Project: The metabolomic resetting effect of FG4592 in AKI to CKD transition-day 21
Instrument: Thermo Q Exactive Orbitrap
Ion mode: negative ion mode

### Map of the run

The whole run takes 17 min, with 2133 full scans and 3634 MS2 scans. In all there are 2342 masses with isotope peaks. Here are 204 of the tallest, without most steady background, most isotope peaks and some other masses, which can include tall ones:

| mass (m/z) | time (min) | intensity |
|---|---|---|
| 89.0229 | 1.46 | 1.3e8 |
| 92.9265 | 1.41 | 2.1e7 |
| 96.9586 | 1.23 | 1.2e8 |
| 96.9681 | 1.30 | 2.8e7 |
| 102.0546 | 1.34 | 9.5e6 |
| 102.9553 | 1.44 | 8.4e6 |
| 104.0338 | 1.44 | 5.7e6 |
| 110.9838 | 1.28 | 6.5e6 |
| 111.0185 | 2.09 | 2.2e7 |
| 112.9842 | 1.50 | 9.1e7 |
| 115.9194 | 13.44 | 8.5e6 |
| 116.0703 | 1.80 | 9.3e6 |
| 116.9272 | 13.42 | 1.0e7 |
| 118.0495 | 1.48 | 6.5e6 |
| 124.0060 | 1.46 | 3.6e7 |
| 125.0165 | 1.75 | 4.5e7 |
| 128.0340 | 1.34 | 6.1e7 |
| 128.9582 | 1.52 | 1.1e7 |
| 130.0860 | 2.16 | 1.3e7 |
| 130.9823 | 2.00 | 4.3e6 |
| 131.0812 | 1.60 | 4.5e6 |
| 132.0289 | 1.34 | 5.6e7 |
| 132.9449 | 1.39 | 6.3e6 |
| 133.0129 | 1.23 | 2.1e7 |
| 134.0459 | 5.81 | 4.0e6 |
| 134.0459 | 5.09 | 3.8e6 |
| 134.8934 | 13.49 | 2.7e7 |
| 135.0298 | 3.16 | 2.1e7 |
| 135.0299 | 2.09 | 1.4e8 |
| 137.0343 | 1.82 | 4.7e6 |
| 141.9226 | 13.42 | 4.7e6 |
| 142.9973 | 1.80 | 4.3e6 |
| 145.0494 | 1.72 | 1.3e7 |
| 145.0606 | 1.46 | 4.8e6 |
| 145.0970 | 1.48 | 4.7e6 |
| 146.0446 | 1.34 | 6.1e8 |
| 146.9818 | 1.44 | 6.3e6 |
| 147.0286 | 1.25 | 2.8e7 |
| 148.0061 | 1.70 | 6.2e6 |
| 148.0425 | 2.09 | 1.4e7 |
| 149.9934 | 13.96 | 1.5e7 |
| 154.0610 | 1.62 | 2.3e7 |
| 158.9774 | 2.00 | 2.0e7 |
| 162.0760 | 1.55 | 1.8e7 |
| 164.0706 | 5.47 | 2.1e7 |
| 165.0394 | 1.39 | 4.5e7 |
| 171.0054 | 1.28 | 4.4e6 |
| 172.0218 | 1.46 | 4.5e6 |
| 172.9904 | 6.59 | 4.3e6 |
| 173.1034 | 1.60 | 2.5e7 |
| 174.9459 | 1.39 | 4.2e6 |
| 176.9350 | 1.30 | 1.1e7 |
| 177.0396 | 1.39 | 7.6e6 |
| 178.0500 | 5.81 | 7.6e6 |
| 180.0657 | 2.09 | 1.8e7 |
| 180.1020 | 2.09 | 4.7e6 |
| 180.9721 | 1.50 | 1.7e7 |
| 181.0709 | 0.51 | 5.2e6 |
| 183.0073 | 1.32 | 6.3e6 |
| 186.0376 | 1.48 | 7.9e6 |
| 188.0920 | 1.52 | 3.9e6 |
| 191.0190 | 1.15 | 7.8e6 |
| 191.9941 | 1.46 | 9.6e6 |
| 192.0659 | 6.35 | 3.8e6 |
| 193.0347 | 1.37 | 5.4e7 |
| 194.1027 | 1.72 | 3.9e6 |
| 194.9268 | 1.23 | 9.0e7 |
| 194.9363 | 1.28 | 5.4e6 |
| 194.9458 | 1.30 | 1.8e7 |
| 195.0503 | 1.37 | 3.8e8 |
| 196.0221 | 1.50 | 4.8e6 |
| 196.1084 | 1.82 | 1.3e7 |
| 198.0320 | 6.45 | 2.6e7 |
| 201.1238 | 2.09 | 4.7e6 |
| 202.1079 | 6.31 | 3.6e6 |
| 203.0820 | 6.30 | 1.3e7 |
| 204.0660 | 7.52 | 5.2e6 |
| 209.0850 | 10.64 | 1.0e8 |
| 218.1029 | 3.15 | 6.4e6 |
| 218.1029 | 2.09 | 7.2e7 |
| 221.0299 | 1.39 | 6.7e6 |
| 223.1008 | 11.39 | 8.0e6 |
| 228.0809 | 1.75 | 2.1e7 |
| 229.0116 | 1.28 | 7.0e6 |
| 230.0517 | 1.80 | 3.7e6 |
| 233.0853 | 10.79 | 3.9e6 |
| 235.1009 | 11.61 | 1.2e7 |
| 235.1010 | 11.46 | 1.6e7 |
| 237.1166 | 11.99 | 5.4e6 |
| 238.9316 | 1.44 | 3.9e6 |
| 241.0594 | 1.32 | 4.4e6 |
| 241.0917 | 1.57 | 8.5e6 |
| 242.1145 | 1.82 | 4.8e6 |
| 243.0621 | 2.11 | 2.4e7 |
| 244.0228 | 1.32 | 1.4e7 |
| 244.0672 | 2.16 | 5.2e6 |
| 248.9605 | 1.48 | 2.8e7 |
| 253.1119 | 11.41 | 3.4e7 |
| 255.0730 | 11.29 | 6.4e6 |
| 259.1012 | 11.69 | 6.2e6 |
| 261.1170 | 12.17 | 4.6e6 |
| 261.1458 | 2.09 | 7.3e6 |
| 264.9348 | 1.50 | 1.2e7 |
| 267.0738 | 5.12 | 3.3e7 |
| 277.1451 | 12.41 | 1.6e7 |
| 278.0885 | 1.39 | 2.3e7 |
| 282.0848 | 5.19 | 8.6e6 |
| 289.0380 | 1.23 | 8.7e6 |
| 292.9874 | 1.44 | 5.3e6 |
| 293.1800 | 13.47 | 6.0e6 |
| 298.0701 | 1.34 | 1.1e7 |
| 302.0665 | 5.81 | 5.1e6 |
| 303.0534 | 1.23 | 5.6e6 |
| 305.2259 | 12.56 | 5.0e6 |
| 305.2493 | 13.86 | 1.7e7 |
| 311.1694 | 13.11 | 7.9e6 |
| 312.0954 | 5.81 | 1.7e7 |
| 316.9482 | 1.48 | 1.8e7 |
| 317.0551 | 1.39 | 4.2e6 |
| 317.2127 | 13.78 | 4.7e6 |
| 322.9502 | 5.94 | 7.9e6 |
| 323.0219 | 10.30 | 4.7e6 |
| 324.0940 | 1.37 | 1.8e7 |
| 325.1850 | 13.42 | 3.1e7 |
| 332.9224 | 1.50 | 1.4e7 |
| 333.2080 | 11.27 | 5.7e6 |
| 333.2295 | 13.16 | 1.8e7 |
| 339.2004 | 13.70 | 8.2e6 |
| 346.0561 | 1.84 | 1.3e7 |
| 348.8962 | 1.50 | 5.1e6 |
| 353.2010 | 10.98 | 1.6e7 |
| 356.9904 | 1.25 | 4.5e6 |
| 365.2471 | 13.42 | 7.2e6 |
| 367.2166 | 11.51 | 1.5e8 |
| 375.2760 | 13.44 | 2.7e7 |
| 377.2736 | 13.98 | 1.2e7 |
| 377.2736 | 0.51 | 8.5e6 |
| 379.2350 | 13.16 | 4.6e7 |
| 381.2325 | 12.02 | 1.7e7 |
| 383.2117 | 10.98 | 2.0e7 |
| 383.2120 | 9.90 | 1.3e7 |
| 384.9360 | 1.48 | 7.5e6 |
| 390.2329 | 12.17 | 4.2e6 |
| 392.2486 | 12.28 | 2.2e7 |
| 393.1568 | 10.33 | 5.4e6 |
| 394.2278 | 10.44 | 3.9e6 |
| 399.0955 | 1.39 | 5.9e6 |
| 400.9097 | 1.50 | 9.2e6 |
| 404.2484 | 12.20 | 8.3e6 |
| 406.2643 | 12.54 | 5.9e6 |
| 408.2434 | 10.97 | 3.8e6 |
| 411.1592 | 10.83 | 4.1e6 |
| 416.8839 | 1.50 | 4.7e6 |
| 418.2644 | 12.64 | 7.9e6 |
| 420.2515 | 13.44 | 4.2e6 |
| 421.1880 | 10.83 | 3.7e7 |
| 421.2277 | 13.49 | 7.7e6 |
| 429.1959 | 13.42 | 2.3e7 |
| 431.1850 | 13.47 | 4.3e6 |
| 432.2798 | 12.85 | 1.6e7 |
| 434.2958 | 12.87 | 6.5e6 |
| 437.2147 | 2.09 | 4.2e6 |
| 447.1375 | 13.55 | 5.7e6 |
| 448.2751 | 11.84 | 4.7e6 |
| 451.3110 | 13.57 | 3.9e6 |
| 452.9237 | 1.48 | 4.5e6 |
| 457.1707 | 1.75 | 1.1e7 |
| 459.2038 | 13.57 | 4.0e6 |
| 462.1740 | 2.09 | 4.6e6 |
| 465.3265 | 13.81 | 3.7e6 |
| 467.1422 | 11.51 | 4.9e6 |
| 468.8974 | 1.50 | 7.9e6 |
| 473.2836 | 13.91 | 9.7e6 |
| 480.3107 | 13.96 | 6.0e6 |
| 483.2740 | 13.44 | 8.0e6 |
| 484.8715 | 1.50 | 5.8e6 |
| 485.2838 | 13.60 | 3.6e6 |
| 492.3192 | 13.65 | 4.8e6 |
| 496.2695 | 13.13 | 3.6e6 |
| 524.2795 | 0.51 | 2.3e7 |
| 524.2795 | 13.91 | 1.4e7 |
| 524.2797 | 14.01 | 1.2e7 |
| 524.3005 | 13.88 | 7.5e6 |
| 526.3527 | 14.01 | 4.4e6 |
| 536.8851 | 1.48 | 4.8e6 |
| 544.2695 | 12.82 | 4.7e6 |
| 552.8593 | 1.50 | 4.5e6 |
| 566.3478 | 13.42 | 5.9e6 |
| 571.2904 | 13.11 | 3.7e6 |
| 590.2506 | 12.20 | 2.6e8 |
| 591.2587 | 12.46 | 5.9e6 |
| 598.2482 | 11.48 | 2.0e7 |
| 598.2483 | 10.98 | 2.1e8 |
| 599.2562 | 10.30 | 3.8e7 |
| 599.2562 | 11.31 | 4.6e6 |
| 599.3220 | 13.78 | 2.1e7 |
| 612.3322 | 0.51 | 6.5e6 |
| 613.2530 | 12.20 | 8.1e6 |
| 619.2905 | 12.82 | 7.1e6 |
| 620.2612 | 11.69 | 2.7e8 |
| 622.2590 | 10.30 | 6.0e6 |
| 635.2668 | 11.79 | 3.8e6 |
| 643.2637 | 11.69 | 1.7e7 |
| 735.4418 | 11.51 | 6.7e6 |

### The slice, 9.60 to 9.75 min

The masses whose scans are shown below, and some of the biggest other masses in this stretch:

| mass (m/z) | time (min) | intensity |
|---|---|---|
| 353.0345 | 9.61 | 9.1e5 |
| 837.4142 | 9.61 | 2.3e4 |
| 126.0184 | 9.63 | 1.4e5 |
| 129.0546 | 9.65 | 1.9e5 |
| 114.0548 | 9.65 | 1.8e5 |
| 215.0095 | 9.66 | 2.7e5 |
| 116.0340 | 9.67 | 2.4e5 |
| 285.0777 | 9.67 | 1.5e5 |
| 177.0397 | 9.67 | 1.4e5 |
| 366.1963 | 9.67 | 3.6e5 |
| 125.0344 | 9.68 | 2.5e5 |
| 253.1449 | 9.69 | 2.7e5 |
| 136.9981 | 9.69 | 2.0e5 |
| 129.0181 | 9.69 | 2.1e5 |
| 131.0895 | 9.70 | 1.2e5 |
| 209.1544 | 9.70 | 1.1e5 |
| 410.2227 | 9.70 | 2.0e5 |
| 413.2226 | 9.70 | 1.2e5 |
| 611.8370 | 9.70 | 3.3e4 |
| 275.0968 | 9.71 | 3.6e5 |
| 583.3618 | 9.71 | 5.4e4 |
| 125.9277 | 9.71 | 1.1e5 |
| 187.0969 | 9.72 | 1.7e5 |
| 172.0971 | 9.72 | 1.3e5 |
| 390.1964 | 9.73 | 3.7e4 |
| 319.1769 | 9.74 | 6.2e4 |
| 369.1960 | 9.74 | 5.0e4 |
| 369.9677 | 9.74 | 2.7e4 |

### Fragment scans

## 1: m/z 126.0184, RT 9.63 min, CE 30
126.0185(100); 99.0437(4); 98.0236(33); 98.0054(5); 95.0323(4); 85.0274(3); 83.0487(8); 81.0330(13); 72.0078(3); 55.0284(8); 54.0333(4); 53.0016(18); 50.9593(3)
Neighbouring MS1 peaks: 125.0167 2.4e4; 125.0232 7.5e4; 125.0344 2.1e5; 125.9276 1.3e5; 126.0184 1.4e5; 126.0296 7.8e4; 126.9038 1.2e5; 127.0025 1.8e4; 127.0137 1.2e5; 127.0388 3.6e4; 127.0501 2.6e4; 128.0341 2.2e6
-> Likely formula C5H5NO3 ([M-H]-, ion C5H4NO3-). The spectrum may be mixed.
Fragment ions:
  53.0016: C3HO-
  54.0333: C3H4N-
  72.0078: C2H2NO2-
  98.0236: C4H4NO2-
  126.0185: C5H4NO3- (precursor)

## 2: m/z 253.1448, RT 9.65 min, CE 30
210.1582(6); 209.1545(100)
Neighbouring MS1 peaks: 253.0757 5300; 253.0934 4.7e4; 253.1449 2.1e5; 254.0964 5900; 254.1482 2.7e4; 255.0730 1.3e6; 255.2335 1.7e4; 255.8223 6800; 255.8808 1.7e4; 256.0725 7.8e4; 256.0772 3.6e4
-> Likely formula C14H22O4 ([M-H]-, ion C14H21O4-). This scan alone may not settle the call.
Fragment ions:
  209.1545: C13H21O2-
Chance of each structure for C14H22O4 [M-H]-:
  C=C1C(=O)OC(CCCCCCCC)C1C(=O)O (12%)
  none of these (88%)

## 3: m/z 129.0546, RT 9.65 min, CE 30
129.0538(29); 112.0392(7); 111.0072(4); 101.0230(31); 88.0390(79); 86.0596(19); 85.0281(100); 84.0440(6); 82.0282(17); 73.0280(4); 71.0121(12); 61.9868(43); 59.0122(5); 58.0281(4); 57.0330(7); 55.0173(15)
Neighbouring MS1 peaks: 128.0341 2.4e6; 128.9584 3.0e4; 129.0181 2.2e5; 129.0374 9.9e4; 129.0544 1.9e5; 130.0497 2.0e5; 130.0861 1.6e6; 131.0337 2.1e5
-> Losses from the precursor: C2H4 to 101.0230. Low-mass fragments fit 88.0390 C3H6NO2-, 71.0121 C3H3O2-, 59.0122 C2H3O2-, 57.0330 C3H5O-, 55.0173 C3H3O-. The spectrum may be mixed.

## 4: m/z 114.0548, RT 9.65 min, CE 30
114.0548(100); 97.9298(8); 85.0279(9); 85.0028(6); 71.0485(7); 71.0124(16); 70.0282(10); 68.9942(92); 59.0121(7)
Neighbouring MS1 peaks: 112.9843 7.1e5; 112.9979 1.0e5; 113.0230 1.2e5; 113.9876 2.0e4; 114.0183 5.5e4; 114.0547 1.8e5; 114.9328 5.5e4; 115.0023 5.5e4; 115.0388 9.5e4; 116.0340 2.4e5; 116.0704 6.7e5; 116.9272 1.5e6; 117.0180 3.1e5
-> Likely formula C5H9NO2 ([M-H]-, ion C5H8NO2-).

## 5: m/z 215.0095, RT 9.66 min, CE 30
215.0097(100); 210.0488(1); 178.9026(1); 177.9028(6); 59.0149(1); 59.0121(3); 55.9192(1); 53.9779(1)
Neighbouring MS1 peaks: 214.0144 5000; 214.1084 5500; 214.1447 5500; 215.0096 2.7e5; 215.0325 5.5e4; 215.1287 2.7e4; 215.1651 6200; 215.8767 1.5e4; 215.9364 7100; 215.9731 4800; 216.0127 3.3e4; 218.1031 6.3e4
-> Likely inorganic or metal-containing ion. This scan alone may not settle the call.

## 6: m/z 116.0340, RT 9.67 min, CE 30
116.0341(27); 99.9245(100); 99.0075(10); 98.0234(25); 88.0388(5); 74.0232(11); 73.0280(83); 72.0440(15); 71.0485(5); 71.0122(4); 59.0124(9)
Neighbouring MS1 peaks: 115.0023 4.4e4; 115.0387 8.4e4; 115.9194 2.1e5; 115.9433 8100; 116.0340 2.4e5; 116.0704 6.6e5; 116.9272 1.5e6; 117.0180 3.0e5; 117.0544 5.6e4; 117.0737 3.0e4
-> Likely formula C4H7NO3 ([M-H]-, ion C4H6NO3-). The spectrum may be mixed.
Fragment ions:
  59.0124: C2H3O2-
  71.0122: C3H3O2-
  72.0440: C3H6NO-
  73.0280: C3H5O2-
  74.0232: C2H4NO2-
  88.0388: C3H6NO2-
  98.0234: C4H4NO2-
  99.0075: C4H3O3-
  116.0341: C4H6NO3- (precursor)
Chance of each structure for C4H7NO3 [M-H]-:
  Succinamic acid, NC(=O)CCC(=O)O (31%)
  3-amino-2-methyl-3-oxopropanoic acid, CC(C(N)=O)C(=O)O (5%)
  none of these (64%)

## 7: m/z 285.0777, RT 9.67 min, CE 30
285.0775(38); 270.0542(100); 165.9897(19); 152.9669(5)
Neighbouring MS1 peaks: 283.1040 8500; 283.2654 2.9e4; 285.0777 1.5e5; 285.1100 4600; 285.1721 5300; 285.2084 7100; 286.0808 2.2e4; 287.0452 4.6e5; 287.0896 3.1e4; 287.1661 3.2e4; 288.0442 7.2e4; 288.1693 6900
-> Likely iron adduct ion: FeC13H20NONa-.

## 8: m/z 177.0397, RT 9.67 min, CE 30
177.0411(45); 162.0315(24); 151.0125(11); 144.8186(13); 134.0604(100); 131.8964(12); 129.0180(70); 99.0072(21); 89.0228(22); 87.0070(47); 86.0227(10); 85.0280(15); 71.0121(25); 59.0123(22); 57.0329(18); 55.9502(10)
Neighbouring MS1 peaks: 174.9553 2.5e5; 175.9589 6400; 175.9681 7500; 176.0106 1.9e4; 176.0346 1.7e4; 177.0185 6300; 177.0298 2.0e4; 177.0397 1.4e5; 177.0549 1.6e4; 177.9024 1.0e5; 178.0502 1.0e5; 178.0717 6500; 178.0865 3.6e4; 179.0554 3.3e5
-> Ion formula C6H9O6-; adduct and structure open.
Fragment ions:
  57.0329: C3H5O-
  59.0123: C2H3O2-
  71.0121: C3H3O2-
  85.0280: C4H5O2-
  87.0070: C3H3O3-
  89.0228: C3H5O3-
  99.0072: C4H3O3-
  129.0180: C5H5O4-

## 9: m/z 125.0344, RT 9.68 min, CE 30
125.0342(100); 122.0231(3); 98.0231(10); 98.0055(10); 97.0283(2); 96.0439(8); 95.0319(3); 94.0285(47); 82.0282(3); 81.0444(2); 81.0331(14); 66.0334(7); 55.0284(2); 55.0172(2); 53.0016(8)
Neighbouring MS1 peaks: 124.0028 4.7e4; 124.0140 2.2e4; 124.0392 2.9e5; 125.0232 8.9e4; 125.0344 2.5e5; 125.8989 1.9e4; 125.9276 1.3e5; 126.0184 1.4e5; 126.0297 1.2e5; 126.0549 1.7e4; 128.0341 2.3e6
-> Likely formula C5H6N2O2 ([M-H]-, ion C5H5N2O2-).

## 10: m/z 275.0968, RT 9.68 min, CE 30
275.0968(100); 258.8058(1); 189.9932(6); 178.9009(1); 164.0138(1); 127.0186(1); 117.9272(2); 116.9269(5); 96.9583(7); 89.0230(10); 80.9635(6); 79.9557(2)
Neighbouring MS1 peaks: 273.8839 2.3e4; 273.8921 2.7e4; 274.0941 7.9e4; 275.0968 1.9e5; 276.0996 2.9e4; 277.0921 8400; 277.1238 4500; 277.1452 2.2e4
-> Ranked ion formulas (unconfirmed): C12H19O5S-, score 0.17. Low-mass fragments fit 89.0230 C3H5O3-.

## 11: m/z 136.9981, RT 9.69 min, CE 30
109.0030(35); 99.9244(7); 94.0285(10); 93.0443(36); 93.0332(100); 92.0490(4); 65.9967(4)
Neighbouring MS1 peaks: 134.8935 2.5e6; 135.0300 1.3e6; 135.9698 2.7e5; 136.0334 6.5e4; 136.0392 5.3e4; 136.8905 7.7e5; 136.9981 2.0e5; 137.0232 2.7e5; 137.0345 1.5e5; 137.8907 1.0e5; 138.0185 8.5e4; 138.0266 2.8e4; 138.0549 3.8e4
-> Best ion formula, uncertain: C5HN2O3-. Another ion of the same compound would help confirm this. The spectrum may be mixed.

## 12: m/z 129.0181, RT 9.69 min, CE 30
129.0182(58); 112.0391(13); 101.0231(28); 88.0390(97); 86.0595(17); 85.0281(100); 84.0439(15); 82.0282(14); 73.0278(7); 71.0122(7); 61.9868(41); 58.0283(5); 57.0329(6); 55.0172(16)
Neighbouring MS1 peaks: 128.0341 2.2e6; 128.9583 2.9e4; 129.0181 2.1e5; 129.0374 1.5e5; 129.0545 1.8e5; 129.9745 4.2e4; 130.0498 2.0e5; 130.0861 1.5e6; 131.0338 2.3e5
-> Best ion formula, uncertain: C5H5O4-. May be an in-source fragment. The spectrum may be mixed.

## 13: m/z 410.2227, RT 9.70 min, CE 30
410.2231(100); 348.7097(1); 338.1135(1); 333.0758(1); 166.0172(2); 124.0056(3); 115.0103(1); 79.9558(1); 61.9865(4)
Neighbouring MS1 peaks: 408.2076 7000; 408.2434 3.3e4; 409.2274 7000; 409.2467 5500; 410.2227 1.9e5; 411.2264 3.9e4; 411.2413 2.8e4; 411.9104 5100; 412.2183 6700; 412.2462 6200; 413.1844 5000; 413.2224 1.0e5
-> Ranked ion formulas (unconfirmed): C17H37N3O4PS-, score 0.13.

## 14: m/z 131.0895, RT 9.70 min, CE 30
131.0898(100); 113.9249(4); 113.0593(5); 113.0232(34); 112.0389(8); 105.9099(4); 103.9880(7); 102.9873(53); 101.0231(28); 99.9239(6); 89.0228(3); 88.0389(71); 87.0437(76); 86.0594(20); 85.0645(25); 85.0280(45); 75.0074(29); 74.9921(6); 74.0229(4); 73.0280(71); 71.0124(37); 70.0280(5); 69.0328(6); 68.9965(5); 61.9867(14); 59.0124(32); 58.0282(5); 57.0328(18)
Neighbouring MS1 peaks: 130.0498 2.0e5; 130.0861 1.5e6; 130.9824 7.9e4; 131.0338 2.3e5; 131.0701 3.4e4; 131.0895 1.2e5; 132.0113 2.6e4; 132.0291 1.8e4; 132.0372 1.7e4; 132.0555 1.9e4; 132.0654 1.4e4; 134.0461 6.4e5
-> Not annotated. The spectrum may be mixed.

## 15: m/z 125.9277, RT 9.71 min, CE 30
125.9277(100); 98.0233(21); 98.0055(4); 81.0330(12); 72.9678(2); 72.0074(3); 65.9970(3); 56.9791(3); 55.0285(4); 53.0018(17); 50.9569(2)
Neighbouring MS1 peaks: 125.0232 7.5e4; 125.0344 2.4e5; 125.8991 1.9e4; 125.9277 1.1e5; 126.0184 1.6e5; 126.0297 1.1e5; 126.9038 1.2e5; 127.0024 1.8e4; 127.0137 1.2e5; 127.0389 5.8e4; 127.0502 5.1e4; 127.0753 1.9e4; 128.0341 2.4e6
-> No confident match or formula. The spectrum may be mixed.

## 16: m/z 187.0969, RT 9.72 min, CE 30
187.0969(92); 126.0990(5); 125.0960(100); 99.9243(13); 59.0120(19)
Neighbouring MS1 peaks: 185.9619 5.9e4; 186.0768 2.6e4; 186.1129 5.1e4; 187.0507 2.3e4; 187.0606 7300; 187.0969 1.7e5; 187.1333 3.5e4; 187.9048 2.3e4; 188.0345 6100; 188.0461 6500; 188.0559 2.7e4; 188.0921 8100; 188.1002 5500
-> [M-H]- of C9H16O4; best candidate, uncertain: Azelaic acid, O=C(O)CCCCCCCC(=O)O. Likely class: Fatty Acyls.
Fragment ions:
  59.0120: C2H3O2-
  125.0960: C8H13O-
  187.0969: C9H15O4- (precursor)
Chance of each structure for C9H16O4 [M-H]-:
  Azelaic acid, O=C(O)CCCCCCCC(=O)O (54%)
  3-ethylheptanedioic acid, CCC(CCCC(=O)O)CC(=O)O (6%)
  3,4-dimethylheptanedioic acid, CC(CCC(=O)O)C(C)CC(=O)O (5%)
  none of these (35%)

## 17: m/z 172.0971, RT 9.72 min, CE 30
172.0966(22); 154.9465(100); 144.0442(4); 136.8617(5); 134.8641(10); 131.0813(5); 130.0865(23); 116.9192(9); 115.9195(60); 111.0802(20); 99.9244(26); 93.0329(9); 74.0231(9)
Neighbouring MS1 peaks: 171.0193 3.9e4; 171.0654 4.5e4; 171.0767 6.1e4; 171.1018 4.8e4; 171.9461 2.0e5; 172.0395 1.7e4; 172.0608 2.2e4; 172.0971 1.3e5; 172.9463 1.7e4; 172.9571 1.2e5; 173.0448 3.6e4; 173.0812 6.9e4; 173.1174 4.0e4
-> Likely formula C8H15NO3 ([M-H]-, ion C8H14NO3-). Much of the strong signal is not assigned to this ion. The spectrum may be mixed.

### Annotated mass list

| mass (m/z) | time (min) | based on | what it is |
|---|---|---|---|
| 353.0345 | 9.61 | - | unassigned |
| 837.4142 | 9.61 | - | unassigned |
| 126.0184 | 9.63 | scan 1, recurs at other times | probably C5H5NO3 [M-H]- (the spectrum may be mixed) (perhaps background, or a peak's tail) |
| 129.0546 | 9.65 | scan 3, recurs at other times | unassigned (perhaps background, or a peak's tail) |
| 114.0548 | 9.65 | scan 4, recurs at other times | probably C5H9NO2 [M-H]- (perhaps background, or a peak's tail) |
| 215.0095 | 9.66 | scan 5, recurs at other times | probably an inorganic or metal-containing ion (perhaps background, or a peak's tail) |
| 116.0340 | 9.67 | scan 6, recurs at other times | probably C4H7NO3 [M-H]- (the spectrum may be mixed) (perhaps background, or a peak's tail) |
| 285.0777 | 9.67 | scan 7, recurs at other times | probably an iron adduct ion (perhaps background, or a peak's tail) |
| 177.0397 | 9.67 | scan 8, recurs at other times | C6H9O6- (perhaps background, or a peak's tail) |
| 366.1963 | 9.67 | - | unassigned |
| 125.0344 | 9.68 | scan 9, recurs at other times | probably C5H6N2O2 [M-H]- (perhaps background, or a peak's tail) |
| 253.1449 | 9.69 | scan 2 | probably C14H22O4 [M-H]- |
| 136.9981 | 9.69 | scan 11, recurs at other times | tentatively C5HN2O3- (the spectrum may be mixed) (perhaps background, or a peak's tail) |
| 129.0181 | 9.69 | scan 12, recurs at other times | tentatively C5H5O4- (the spectrum may be mixed) (perhaps background, or a peak's tail) |
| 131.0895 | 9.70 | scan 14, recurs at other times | unassigned (perhaps background, or a peak's tail) |
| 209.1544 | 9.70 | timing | probably an in-source fragment of the molecule that gives 253.1449 (C14H22O4) |
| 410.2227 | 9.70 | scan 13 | unassigned |
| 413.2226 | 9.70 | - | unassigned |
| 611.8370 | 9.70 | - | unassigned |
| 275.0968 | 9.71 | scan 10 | unassigned |
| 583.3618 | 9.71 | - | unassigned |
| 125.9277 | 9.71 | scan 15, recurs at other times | unassigned (perhaps background, or a peak's tail) |
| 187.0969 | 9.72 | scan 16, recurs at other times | tentatively Azelaic acid, C9H16O4 [M-H]- (perhaps background, or a peak's tail) |
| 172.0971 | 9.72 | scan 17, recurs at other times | probably C8H15NO3 [M-H]- (the spectrum may be mixed) (perhaps background, or a peak's tail) |
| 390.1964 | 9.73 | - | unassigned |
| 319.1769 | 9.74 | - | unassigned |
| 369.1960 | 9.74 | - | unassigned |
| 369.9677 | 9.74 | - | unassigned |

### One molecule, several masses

- At 9.69 min, 2 masses probably come from one molecule, C14H22O4: 253.1449 [M-H]- and 209.1544 fragment.